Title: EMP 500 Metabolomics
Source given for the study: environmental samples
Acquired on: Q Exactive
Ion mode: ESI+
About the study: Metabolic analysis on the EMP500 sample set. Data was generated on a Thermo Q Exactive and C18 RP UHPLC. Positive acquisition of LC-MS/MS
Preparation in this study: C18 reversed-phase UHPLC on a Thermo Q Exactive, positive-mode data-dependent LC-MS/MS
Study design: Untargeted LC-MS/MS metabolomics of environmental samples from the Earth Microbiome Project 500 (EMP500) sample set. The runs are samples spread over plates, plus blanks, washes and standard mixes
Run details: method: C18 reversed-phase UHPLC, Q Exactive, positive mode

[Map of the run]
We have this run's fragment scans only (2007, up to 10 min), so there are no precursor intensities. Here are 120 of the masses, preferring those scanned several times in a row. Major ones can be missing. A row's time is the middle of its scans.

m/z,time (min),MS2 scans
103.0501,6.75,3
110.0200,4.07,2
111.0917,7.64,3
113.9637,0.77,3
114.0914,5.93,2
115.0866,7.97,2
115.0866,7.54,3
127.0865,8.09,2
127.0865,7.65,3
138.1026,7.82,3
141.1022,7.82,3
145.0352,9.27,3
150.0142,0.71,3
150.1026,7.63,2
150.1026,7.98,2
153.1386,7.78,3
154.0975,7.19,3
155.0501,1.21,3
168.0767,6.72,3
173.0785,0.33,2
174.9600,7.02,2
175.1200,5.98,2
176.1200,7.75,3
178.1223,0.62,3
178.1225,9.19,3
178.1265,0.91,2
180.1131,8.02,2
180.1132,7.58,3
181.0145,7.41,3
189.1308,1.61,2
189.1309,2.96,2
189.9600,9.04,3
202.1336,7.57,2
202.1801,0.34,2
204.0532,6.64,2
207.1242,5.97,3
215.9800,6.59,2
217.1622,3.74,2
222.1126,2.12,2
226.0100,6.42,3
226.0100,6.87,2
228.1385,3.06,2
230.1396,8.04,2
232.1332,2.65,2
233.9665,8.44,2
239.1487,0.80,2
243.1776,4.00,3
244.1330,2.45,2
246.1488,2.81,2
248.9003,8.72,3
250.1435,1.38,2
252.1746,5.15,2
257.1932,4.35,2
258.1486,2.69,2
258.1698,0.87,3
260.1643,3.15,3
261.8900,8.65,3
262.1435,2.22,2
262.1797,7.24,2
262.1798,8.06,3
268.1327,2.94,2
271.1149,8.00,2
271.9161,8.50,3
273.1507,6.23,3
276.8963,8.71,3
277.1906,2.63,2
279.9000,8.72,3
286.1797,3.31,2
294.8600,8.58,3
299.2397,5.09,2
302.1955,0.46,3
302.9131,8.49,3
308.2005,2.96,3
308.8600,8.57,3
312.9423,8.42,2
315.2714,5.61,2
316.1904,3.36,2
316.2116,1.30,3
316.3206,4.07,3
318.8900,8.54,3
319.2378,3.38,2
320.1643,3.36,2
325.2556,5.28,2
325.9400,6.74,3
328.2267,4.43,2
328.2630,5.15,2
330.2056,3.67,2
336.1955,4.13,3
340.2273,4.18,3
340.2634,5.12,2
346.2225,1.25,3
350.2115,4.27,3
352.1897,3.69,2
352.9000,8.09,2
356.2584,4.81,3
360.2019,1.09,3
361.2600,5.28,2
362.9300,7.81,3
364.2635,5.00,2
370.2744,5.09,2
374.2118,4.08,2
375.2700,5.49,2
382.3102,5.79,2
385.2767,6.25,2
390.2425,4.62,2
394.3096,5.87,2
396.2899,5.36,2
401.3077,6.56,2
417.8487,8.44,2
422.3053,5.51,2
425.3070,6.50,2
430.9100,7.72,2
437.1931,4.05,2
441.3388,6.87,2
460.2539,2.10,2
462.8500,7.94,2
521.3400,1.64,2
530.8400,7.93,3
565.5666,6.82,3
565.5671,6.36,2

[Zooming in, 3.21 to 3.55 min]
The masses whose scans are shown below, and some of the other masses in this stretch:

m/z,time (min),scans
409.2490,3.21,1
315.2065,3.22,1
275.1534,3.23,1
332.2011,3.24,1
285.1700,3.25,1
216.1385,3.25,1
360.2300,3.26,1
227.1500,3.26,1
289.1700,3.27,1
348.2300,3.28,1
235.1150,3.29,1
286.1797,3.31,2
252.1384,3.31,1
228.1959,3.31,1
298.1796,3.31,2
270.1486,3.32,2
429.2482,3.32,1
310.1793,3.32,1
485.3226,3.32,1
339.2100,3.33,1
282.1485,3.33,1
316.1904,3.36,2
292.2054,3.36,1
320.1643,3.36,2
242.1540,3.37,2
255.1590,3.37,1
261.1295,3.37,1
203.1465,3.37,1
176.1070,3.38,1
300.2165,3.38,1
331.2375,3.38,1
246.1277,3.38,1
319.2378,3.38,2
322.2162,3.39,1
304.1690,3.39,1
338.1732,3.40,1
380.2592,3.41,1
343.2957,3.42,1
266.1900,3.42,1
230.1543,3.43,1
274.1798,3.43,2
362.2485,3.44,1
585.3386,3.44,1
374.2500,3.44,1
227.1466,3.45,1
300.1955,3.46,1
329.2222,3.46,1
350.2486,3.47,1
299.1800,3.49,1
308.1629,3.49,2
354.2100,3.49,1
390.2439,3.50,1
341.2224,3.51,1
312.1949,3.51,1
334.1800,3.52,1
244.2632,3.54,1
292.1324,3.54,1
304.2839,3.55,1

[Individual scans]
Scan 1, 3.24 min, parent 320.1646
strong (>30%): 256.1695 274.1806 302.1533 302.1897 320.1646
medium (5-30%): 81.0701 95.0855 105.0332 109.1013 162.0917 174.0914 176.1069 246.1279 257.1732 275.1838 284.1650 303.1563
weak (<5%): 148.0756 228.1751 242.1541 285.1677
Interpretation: Tentative composition C21H22NO2+.

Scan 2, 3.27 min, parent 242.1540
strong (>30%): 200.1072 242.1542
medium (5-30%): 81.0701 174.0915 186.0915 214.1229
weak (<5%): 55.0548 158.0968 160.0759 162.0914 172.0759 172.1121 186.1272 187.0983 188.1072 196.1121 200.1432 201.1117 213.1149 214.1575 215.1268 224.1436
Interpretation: Composition C16H20NO+; not identified further. Estimated probability 0.98.
Peak formulas, by exact mass:
m/z 55.0548 C4H7+
m/z 81.0701 C6H9+
m/z 158.0968 C11H12N+ (C5H8O lost)
m/z 160.0759 C10H10NO+ (C6H10 lost)
m/z 162.0914 C10H12NO+ (C6H8 lost)
m/z 172.0759 C11H10NO+ (C5H10 lost)
m/z 172.1121 C12H14N+ (C4H6O lost)
m/z 174.0915 C11H12NO+ (C5H8 lost)
m/z 186.0915 C12H12NO+ (C4H8 lost)
m/z 186.1272 C13H16N+ (C3H4O lost)
m/z 188.1072 C12H14NO+ (C4H6 lost)
m/z 196.1121 C14H14N+ (C2H6O lost)
m/z 200.1072 C13H14NO+ (C3H6 lost)
m/z 200.1432 C14H18N+ (C2H2O lost)
m/z 214.1229 C14H16NO+ (C2H4 lost)
m/z 224.1436 C16H18N+ (H2O lost)
m/z 242.1542 C16H20NO+ precursor

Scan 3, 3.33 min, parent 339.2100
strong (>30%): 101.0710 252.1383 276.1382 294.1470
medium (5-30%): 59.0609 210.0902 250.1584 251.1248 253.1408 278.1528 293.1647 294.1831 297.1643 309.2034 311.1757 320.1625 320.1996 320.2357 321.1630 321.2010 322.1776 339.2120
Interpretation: By mass alone: 101.0710 C4H9N2O+, 59.0609 C2H7N2+.

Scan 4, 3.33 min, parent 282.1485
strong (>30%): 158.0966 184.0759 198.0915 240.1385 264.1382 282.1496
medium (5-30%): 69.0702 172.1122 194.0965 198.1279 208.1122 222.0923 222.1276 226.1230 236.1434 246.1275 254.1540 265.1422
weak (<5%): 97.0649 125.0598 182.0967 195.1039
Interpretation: Precursor ion composition C18H20NO2+; no structure assigned.
Peak formulas, by exact mass:
m/z 69.0702 C5H9+
m/z 97.0649 C6H9O+
m/z 125.0598 C7H9O2+
m/z 158.0966 C11H12N+
m/z 172.1122 C12H14N+
m/z 182.0967 C13H12N+
m/z 184.0759 C12H10NO+ (C6H10O lost)
m/z 194.0965 C14H12N+ (C4H8O2 lost)
m/z 198.0915 C13H12NO+ (C5H8O lost)
m/z 198.1279 C14H16N+ (C4H4O2 lost)
m/z 208.1122 C15H14N+ (C3H6O2 lost)
m/z 222.0923 C15H12NO+ (C3H8O lost)
m/z 222.1276 C16H16N+ (C2H4O2 lost)
m/z 226.1230 C15H16NO+ (C3H4O lost)
m/z 236.1434 C17H18N+ (CH2O2 lost)
m/z 240.1385 C16H18NO+ (C2H2O lost)
m/z 246.1275 C18H16N+ (2 H2O lost)
m/z 254.1540 C17H20NO+ (CO lost)
m/z 264.1382 C18H18NO+ (H2O lost)
m/z 282.1496 C18H20NO2+ precursor

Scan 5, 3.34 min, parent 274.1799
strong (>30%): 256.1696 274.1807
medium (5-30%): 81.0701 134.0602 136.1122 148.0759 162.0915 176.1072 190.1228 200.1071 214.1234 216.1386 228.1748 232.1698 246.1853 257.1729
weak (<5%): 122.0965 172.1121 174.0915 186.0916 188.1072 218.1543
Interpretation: Composition C17H24NO2+; not identified further. Estimated probability 0.99.
Peak formulas, by exact mass:
m/z 81.0701 C6H9+
m/z 122.0965 C8H12N+
m/z 134.0602 C8H8NO+
m/z 136.1122 C9H14N+
m/z 148.0759 C9H10NO+
m/z 162.0915 C10H12NO+
m/z 172.1121 C12H14N+
m/z 174.0915 C11H12NO+
m/z 176.1072 C11H14NO+ (C6H10O lost)
m/z 186.0916 C12H12NO+ (C5H12O lost)
m/z 188.1072 C12H14NO+ (C5H10O lost)
m/z 190.1228 C12H16NO+ (C5H8O lost)
m/z 200.1071 C13H14NO+ (C4H10O lost)
m/z 214.1234 C14H16NO+ (C3H8O lost)
m/z 216.1386 C14H18NO+ (C3H6O lost)
m/z 218.1543 C14H20NO+ (C3H4O lost)
m/z 228.1748 C16H22N+ (CH2O2 lost)
m/z 232.1698 C15H22NO+ (C2H2O lost)
m/z 246.1853 C16H24NO+ (CO lost)
m/z 256.1696 C17H22NO+ (H2O lost)
m/z 274.1807 C17H24NO2+ precursor

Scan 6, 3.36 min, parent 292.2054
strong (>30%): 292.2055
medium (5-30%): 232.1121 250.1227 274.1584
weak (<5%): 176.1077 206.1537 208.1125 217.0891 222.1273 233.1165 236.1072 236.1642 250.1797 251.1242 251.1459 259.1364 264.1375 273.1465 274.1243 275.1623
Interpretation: Tentative composition C21H26N+. A better scan would help confirm this.

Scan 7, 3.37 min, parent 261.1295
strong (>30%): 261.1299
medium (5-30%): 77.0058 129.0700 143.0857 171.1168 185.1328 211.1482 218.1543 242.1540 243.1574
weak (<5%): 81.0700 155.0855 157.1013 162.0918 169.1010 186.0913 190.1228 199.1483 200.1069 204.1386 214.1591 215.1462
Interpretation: By mass alone: 171.1168 C13H15+, 169.1010 C13H13+, 157.1013 C12H13+, 155.0855 C12H11+, 143.0857 C11H11+, 129.0700 C10H9+, 81.0700 C6H9+.

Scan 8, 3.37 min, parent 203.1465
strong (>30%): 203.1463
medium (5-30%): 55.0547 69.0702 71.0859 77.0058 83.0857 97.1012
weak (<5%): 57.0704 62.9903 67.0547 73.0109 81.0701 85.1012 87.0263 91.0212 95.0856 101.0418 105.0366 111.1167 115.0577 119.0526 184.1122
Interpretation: Likely formula C11H22OS ([M+H]+, ion C11H23OS+). Estimated probability 0.76.
Peak formulas, by exact mass:
m/z 55.0547 C4H7+
m/z 57.0704 C4H9+
m/z 62.9903 CH3OS+
m/z 67.0547 C5H7+
m/z 69.0702 C5H9+
m/z 71.0859 C5H11+
m/z 73.0109 C3H5S+
m/z 77.0058 C2H5OS+
m/z 81.0701 C6H9+
m/z 83.0857 C6H11+
m/z 85.1012 C6H13+
m/z 87.0263 C4H7S+
m/z 91.0212 C3H7OS+
m/z 95.0856 C7H11+
m/z 97.1012 C7H13+
m/z 101.0418 C5H9S+
m/z 105.0366 C4H9OS+ (C7H14 lost)
m/z 111.1167 C8H15+ (C3H8OS lost)
m/z 115.0577 C6H11S+ (C5H12O lost)
m/z 119.0526 C5H11OS+ (C6H12 lost)
m/z 203.1463 C11H23OS+ precursor

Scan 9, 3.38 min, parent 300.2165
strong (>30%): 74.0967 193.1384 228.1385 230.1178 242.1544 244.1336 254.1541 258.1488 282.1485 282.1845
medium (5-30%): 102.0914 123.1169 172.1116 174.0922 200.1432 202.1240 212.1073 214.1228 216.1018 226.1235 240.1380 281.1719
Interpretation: Tentative composition C16H30NO4+.

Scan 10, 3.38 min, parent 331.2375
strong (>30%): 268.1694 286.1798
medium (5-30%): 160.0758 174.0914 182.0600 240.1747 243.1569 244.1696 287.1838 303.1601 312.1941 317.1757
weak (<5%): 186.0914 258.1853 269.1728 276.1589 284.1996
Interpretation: Candidate ion formulas, none certain: C20H31N2O2+ 0.39. Neutral losses: C2H7N to 286.1798.

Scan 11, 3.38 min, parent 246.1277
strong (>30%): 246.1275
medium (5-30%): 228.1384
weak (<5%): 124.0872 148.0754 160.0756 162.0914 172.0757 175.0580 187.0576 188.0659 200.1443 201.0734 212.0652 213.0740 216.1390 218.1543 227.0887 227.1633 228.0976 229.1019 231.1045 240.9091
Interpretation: Composition C18H16N+; not identified further. A better scan would help confirm this.

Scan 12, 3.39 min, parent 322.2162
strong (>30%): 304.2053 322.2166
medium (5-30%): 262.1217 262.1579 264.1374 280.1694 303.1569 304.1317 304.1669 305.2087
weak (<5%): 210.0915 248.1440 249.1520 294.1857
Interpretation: Likely formula C22H27NO ([M+H]+, ion C22H28NO+). Estimated probability 0.85. Likely class: Benzene and substituted derivatives.
Peak formulas, by exact mass:
m/z 210.0915 C14H12NO+
m/z 248.1440 C18H18N+ (C4H10O lost)
m/z 264.1374 C18H18NO+ (C4H10 lost)
m/z 280.1694 C19H22NO+ (C3H6 lost)
m/z 294.1857 C20H24NO+ (C2H4 lost)
m/z 304.2053 C22H26N+ (H2O lost)
m/z 322.2166 C22H28NO+ precursor
Possible structures for C22H27NO [M+H]+ (probability):
49% sequifenadine, Cc1ccccc1C(O)(c1ccccc1C)C1CN2CCC1CC2
5% CCCC(CC)c1ccc2c(n1)C1=C(C)C(O)C1=CC=CCC=C2
46% something else

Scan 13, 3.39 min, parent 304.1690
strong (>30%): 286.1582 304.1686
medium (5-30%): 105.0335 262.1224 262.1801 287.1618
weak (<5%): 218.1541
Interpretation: Candidate ion formulas, none certain: C21H22NO+ 0.90; C13H26N3O3S+ 0.10. Top candidate: [M+H]+ of C21H21NO. Under C21H22NO+: fragments: 286.1582 C21H20N+, 262.1224 C18H16NO+, 105.0335 C7H5O+. Neutral losses: H2O to 286.1582, C3H6 to 262.1224.

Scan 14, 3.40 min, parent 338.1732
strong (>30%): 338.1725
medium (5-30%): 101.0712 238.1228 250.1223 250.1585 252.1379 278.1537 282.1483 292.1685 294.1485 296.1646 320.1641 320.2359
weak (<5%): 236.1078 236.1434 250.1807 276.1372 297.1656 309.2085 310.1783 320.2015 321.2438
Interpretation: Likely formula C19H25NO3 ([M+Na]+, ion C19H25NNaO3+). Another ion of the same compound would help confirm this. Estimated probability 0.79.
Peak formulas, by exact mass:
m/z 236.1078 C16H14NO+
m/z 236.1434 C17H18N+
m/z 238.1228 C16H16NO+
m/z 250.1223 C17H16NO+
m/z 250.1585 C18H20N+
m/z 250.1807 C15H24NO2+ (C4HNaO lost)
m/z 252.1379 C17H18NO+
m/z 278.1537 C19H20NO+
m/z 282.1483 C18H20NO2+
m/z 292.1685 C18H23NNaO+ (CH2O2 lost)
m/z 296.1646 C19H22NO2+
m/z 310.1783 C18H25NNaO2+ (CO lost)
m/z 338.1725 C19H25NNaO3+ precursor

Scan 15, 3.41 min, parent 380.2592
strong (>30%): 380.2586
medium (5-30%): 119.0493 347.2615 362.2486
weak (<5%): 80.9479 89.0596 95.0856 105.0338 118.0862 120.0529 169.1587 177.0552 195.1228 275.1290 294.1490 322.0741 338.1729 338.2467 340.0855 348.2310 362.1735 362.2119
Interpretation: Tentative composition C25H34NO2+. A better scan would help confirm this. Estimated probability 0.55.
Peak formulas, by exact mass:
m/z 95.0856 C7H11+
m/z 105.0338 C7H5O+
m/z 118.0862 C5H12NO2+
m/z 119.0493 C8H7O+
m/z 169.1587 C11H21O+
m/z 294.1490 C19H20NO2+ (C6H14 lost)
m/z 338.2467 C23H32NO+ (C2H2O lost)
m/z 348.2310 C24H30NO+ (CH4O lost)
m/z 362.2486 C25H32NO+ (H2O lost)
m/z 380.2586 C25H34NO2+ precursor

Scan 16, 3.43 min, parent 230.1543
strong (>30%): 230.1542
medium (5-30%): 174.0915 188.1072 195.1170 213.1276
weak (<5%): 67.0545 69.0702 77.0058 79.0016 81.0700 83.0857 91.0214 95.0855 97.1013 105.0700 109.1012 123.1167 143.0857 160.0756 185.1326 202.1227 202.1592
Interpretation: Composition C15H20NO+; not identified further. Estimated probability 1.00.
Peak formulas, by exact mass:
m/z 67.0545 C5H7+
m/z 69.0702 C5H9+
m/z 81.0700 C6H9+
m/z 83.0857 C6H11+
m/z 95.0855 C7H11+
m/z 97.1013 C7H13+
m/z 105.0700 C8H9+
m/z 109.1012 C8H13+
m/z 123.1167 C9H15+
m/z 143.0857 C11H11+ (C4H9NO lost)
m/z 160.0756 C10H10NO+ (C5H10 lost)
m/z 174.0915 C11H12NO+ (C4H8 lost)
m/z 185.1326 C14H17+ (CH3NO lost)
m/z 188.1072 C12H14NO+ (C3H6 lost)
m/z 195.1170 C15H15+ (H2O + NH3 lost)
m/z 202.1227 C13H16NO+ (C2H4 lost)
m/z 202.1592 C14H20N+ (CO lost)
m/z 213.1276 C15H17O+ (NH3 lost)
m/z 230.1542 C15H20NO+ precursor

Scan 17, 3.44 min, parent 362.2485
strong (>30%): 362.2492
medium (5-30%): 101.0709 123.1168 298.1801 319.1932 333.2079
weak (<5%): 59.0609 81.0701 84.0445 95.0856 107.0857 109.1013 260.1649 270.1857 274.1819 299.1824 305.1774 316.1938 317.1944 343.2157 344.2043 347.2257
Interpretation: Tentative composition C25H32NO+. A better scan would help confirm this.

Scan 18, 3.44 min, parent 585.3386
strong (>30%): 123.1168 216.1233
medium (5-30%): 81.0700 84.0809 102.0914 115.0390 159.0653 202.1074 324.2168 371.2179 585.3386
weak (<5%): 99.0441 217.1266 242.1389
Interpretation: Tentative composition C29H49N2O10+. Estimated probability 0.58.
Peak formulas, by exact mass:
m/z 81.0700 C6H9+
m/z 84.0809 C5H10N+
m/z 99.0441 C5H7O2+
m/z 102.0914 C5H12NO+
m/z 115.0390 C5H7O3+
m/z 123.1168 C9H15+
m/z 159.0653 C7H11O4+
m/z 202.1074 C9H16NO4+
m/z 216.1233 C10H18NO4+
m/z 242.1389 C12H20NO4+
m/z 324.2168 C18H30NO4+
m/z 371.2179 C18H31N2O6+
m/z 585.3386 C29H49N2O10+ precursor

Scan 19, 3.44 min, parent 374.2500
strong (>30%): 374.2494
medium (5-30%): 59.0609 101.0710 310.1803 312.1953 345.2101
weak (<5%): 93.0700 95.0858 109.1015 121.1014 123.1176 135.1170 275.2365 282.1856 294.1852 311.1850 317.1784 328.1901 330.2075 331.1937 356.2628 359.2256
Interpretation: By mass alone: 135.1170 C10H15+, 123.1176 C9H15+, 121.1014 C9H13+, 109.1015 C8H13+, 101.0710 C4H9N2O+, 95.0858 C7H11+, 93.0700 C7H9+, 59.0609 C2H7N2+.

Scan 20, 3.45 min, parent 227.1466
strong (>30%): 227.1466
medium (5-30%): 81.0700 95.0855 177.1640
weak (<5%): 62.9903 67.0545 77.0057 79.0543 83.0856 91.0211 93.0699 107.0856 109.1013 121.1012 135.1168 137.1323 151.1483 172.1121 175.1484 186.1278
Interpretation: Likely formula C13H22OS ([M+H]+, ion C13H23OS+). Estimated probability 0.85.
Peak formulas, by exact mass:
m/z 62.9903 CH3OS+
m/z 67.0545 C5H7+
m/z 77.0057 C2H5OS+
m/z 79.0543 C6H7+
m/z 81.0700 C6H9+
m/z 83.0856 C6H11+
m/z 91.0211 C3H7OS+
m/z 93.0699 C7H9+
m/z 95.0855 C7H11+
m/z 107.0856 C8H11+
m/z 109.1013 C8H13+
m/z 121.1012 C9H13+
m/z 135.1168 C10H15+ (C3H8OS lost)
m/z 137.1323 C10H17+ (C3H6OS lost)
m/z 151.1483 C11H19+ (C2H4OS lost)
m/z 175.1484 C13H19+
m/z 177.1640 C13H21+ (H2OS lost)
m/z 227.1466 C13H23OS+ precursor

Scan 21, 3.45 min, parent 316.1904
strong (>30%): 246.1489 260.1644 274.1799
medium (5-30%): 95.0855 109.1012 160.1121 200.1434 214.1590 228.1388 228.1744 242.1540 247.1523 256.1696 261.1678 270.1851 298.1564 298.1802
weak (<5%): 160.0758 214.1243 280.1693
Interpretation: Appears at about the same time as scan 14, and together they fit one molecule, C19H25NO3, as [M+Na]+ there and [M+H]+ here. The ion is then C19H26NO3+.
Peak formulas, by exact mass:
m/z 95.0855 C7H11+
m/z 109.1012 C8H13+
m/z 160.0758 C10H10NO+
m/z 160.1121 C11H14N+
m/z 200.1434 C14H18N+
m/z 214.1590 C15H20N+
m/z 228.1388 C15H18NO+ (C4H8O2 lost)
m/z 228.1744 C16H22N+ (C3H4O3 lost)
m/z 242.1540 C16H20NO+ (C3H6O2 lost)
m/z 246.1489 C15H20NO2+ (C4H6O lost)
m/z 256.1696 C17H22NO+ (C2H4O2 lost)
m/z 260.1644 C16H22NO2+ (C3H4O lost)
m/z 270.1851 C18H24NO+ (CH2O2 lost)
m/z 274.1799 C17H24NO2+ (C2H2O lost)
m/z 280.1693 C19H22NO+ (2 H2O lost)
m/z 298.1802 C19H24NO2+ (H2O lost)

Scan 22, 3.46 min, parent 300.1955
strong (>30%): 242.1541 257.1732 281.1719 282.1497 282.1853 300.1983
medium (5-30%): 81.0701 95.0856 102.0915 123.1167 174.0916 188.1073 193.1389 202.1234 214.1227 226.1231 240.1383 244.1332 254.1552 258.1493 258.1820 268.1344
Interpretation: Neutral losses: H2O to 282.1853, C3H6 to 258.1493, C4H8 to 244.1332. By mass alone: 123.1167 C9H15+, 102.0915 C5H12NO+, 95.0856 C7H11+, 81.0701 C6H9+.

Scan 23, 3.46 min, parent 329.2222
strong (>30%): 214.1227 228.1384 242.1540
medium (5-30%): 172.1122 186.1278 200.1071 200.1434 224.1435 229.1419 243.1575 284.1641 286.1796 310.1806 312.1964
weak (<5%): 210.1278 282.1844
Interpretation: Composition C20H29N2O2+; not identified further. Estimated probability 0.99.
Peak formulas, by exact mass:
m/z 172.1122 C12H14N+
m/z 186.1278 C13H16N+
m/z 200.1071 C13H14NO+
m/z 200.1434 C14H18N+
m/z 210.1278 C15H16N+
m/z 214.1227 C14H16NO+
m/z 224.1435 C16H18N+
m/z 228.1384 C15H18NO+
m/z 242.1540 C16H20NO+ (C4H9NO lost)
m/z 282.1844 C19H24NO+ (CH5NO lost)
m/z 284.1641 C18H22NO2+ (C2H7N lost)
m/z 286.1796 C18H24NO2+ (C2H5N lost)
m/z 312.1964 C20H26NO2+ (NH3 lost)

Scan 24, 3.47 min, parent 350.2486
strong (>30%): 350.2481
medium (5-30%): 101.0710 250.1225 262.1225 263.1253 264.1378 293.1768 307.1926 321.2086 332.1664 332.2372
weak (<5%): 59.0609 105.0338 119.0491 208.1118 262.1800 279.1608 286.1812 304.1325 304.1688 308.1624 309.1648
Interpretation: Tentative composition C24H32NO+. A better scan would help confirm this.

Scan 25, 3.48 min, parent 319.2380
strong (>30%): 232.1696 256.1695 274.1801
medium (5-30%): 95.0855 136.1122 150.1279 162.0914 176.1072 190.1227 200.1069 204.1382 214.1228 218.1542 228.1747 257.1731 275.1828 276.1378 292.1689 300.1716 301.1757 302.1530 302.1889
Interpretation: Tentative composition C19H31N2O2+. Estimated probability 0.72.
Peak formulas, by exact mass:
m/z 95.0855 C7H11+
m/z 136.1122 C9H14N+
m/z 150.1279 C10H16N+
m/z 162.0914 C10H12NO+
m/z 176.1072 C11H14NO+
m/z 190.1227 C12H16NO+
m/z 204.1382 C13H18NO+
m/z 218.1542 C14H20NO+
m/z 228.1747 C16H22N+ (C3H9NO2 lost)
m/z 232.1696 C15H22NO+ (C4H9NO lost)
m/z 256.1695 C17H22NO+
m/z 274.1801 C17H24NO2+ (C2H7N lost)

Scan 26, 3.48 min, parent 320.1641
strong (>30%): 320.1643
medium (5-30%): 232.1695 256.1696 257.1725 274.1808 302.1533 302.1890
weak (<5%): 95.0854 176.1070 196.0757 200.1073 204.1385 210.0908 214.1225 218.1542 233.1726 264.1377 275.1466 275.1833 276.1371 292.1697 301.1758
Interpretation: Tentative composition C21H22NO2+.

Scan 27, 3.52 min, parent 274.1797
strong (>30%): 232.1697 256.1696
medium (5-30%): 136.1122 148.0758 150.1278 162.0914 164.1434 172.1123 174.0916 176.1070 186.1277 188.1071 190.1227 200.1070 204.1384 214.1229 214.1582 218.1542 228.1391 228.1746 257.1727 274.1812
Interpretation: Composition C17H24NO2+; not identified further. Estimated probability 0.99.
Peak formulas, by exact mass:
m/z 136.1122 C9H14N+
m/z 148.0758 C9H10NO+
m/z 150.1278 C10H16N+
m/z 162.0914 C10H12NO+
m/z 164.1434 C11H18N+
m/z 172.1123 C12H14N+
m/z 174.0916 C11H12NO+
m/z 176.1070 C11H14NO+ (C6H10O lost)
m/z 186.1277 C13H16N+ (C4H8O2 lost)
m/z 188.1071 C12H14NO+ (C5H10O lost)
m/z 190.1227 C12H16NO+ (C5H8O lost)
m/z 200.1070 C13H14NO+ (C4H10O lost)
m/z 204.1384 C13H18NO+ (C4H6O lost)
m/z 214.1229 C14H16NO+ (C3H8O lost)
m/z 214.1582 C15H20N+ (C2H4O2 lost)
m/z 218.1542 C14H20NO+ (C3H4O lost)
m/z 228.1391 C15H18NO+ (C2H6O lost)
m/z 228.1746 C16H22N+ (CH2O2 lost)
m/z 232.1697 C15H22NO+ (C2H2O lost)
m/z 256.1696 C17H22NO+ (H2O lost)
m/z 274.1812 C17H24NO2+ precursor

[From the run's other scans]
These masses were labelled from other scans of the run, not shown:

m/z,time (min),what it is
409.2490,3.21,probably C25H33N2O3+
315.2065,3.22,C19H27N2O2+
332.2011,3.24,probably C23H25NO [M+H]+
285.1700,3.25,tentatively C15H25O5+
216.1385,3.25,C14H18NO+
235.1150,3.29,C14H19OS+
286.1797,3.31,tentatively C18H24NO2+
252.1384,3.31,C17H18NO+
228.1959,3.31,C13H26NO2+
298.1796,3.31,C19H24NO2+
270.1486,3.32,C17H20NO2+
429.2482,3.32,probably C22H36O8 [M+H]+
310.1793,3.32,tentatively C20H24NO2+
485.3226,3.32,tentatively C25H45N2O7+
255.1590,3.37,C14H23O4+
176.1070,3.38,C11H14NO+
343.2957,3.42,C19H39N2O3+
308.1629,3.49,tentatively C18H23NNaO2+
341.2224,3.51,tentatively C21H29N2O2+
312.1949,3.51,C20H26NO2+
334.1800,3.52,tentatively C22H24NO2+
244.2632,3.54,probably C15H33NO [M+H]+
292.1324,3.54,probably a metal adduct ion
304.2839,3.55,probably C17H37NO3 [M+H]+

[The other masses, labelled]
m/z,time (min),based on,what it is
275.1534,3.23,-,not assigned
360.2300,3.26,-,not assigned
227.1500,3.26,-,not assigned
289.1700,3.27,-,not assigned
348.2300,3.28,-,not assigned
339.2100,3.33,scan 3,not assigned
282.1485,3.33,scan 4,C18H20NO2+
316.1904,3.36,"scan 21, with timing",probably [M+H]+ of the molecule that gives 338.1732 (C19H25NO3)
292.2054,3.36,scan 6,tentatively C21H26N+
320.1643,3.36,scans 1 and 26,tentatively C21H22NO2+
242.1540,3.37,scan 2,C16H20NO+
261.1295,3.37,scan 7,not assigned
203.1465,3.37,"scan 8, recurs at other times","probably C11H22OS [M+H]+ (perhaps background, or a peak's tail)"
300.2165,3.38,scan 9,tentatively C16H30NO4+
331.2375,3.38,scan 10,not assigned
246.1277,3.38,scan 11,probably C18H16N+
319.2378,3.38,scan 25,tentatively C19H31N2O2+
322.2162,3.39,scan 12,probably C22H27NO [M+H]+
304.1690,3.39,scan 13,not assigned
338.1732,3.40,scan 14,probably C19H25NO3 [M+Na]+
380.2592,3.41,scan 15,tentatively C25H34NO2+
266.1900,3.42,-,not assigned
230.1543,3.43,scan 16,C15H20NO+
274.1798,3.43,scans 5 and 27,C17H24NO2+
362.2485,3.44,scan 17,tentatively C25H32NO+
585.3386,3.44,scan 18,tentatively C29H49N2O10+
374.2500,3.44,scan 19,not assigned
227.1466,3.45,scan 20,probably C13H22OS [M+H]+
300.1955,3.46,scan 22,not assigned
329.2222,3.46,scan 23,C20H29N2O2+
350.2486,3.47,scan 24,tentatively C24H32NO+
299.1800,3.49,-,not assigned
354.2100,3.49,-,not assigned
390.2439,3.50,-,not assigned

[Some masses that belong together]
- At 3.40 min, 2 masses probably come from one molecule, C19H25NO3: 338.1732 [M+Na]+ and 316.1904 [M+H]+.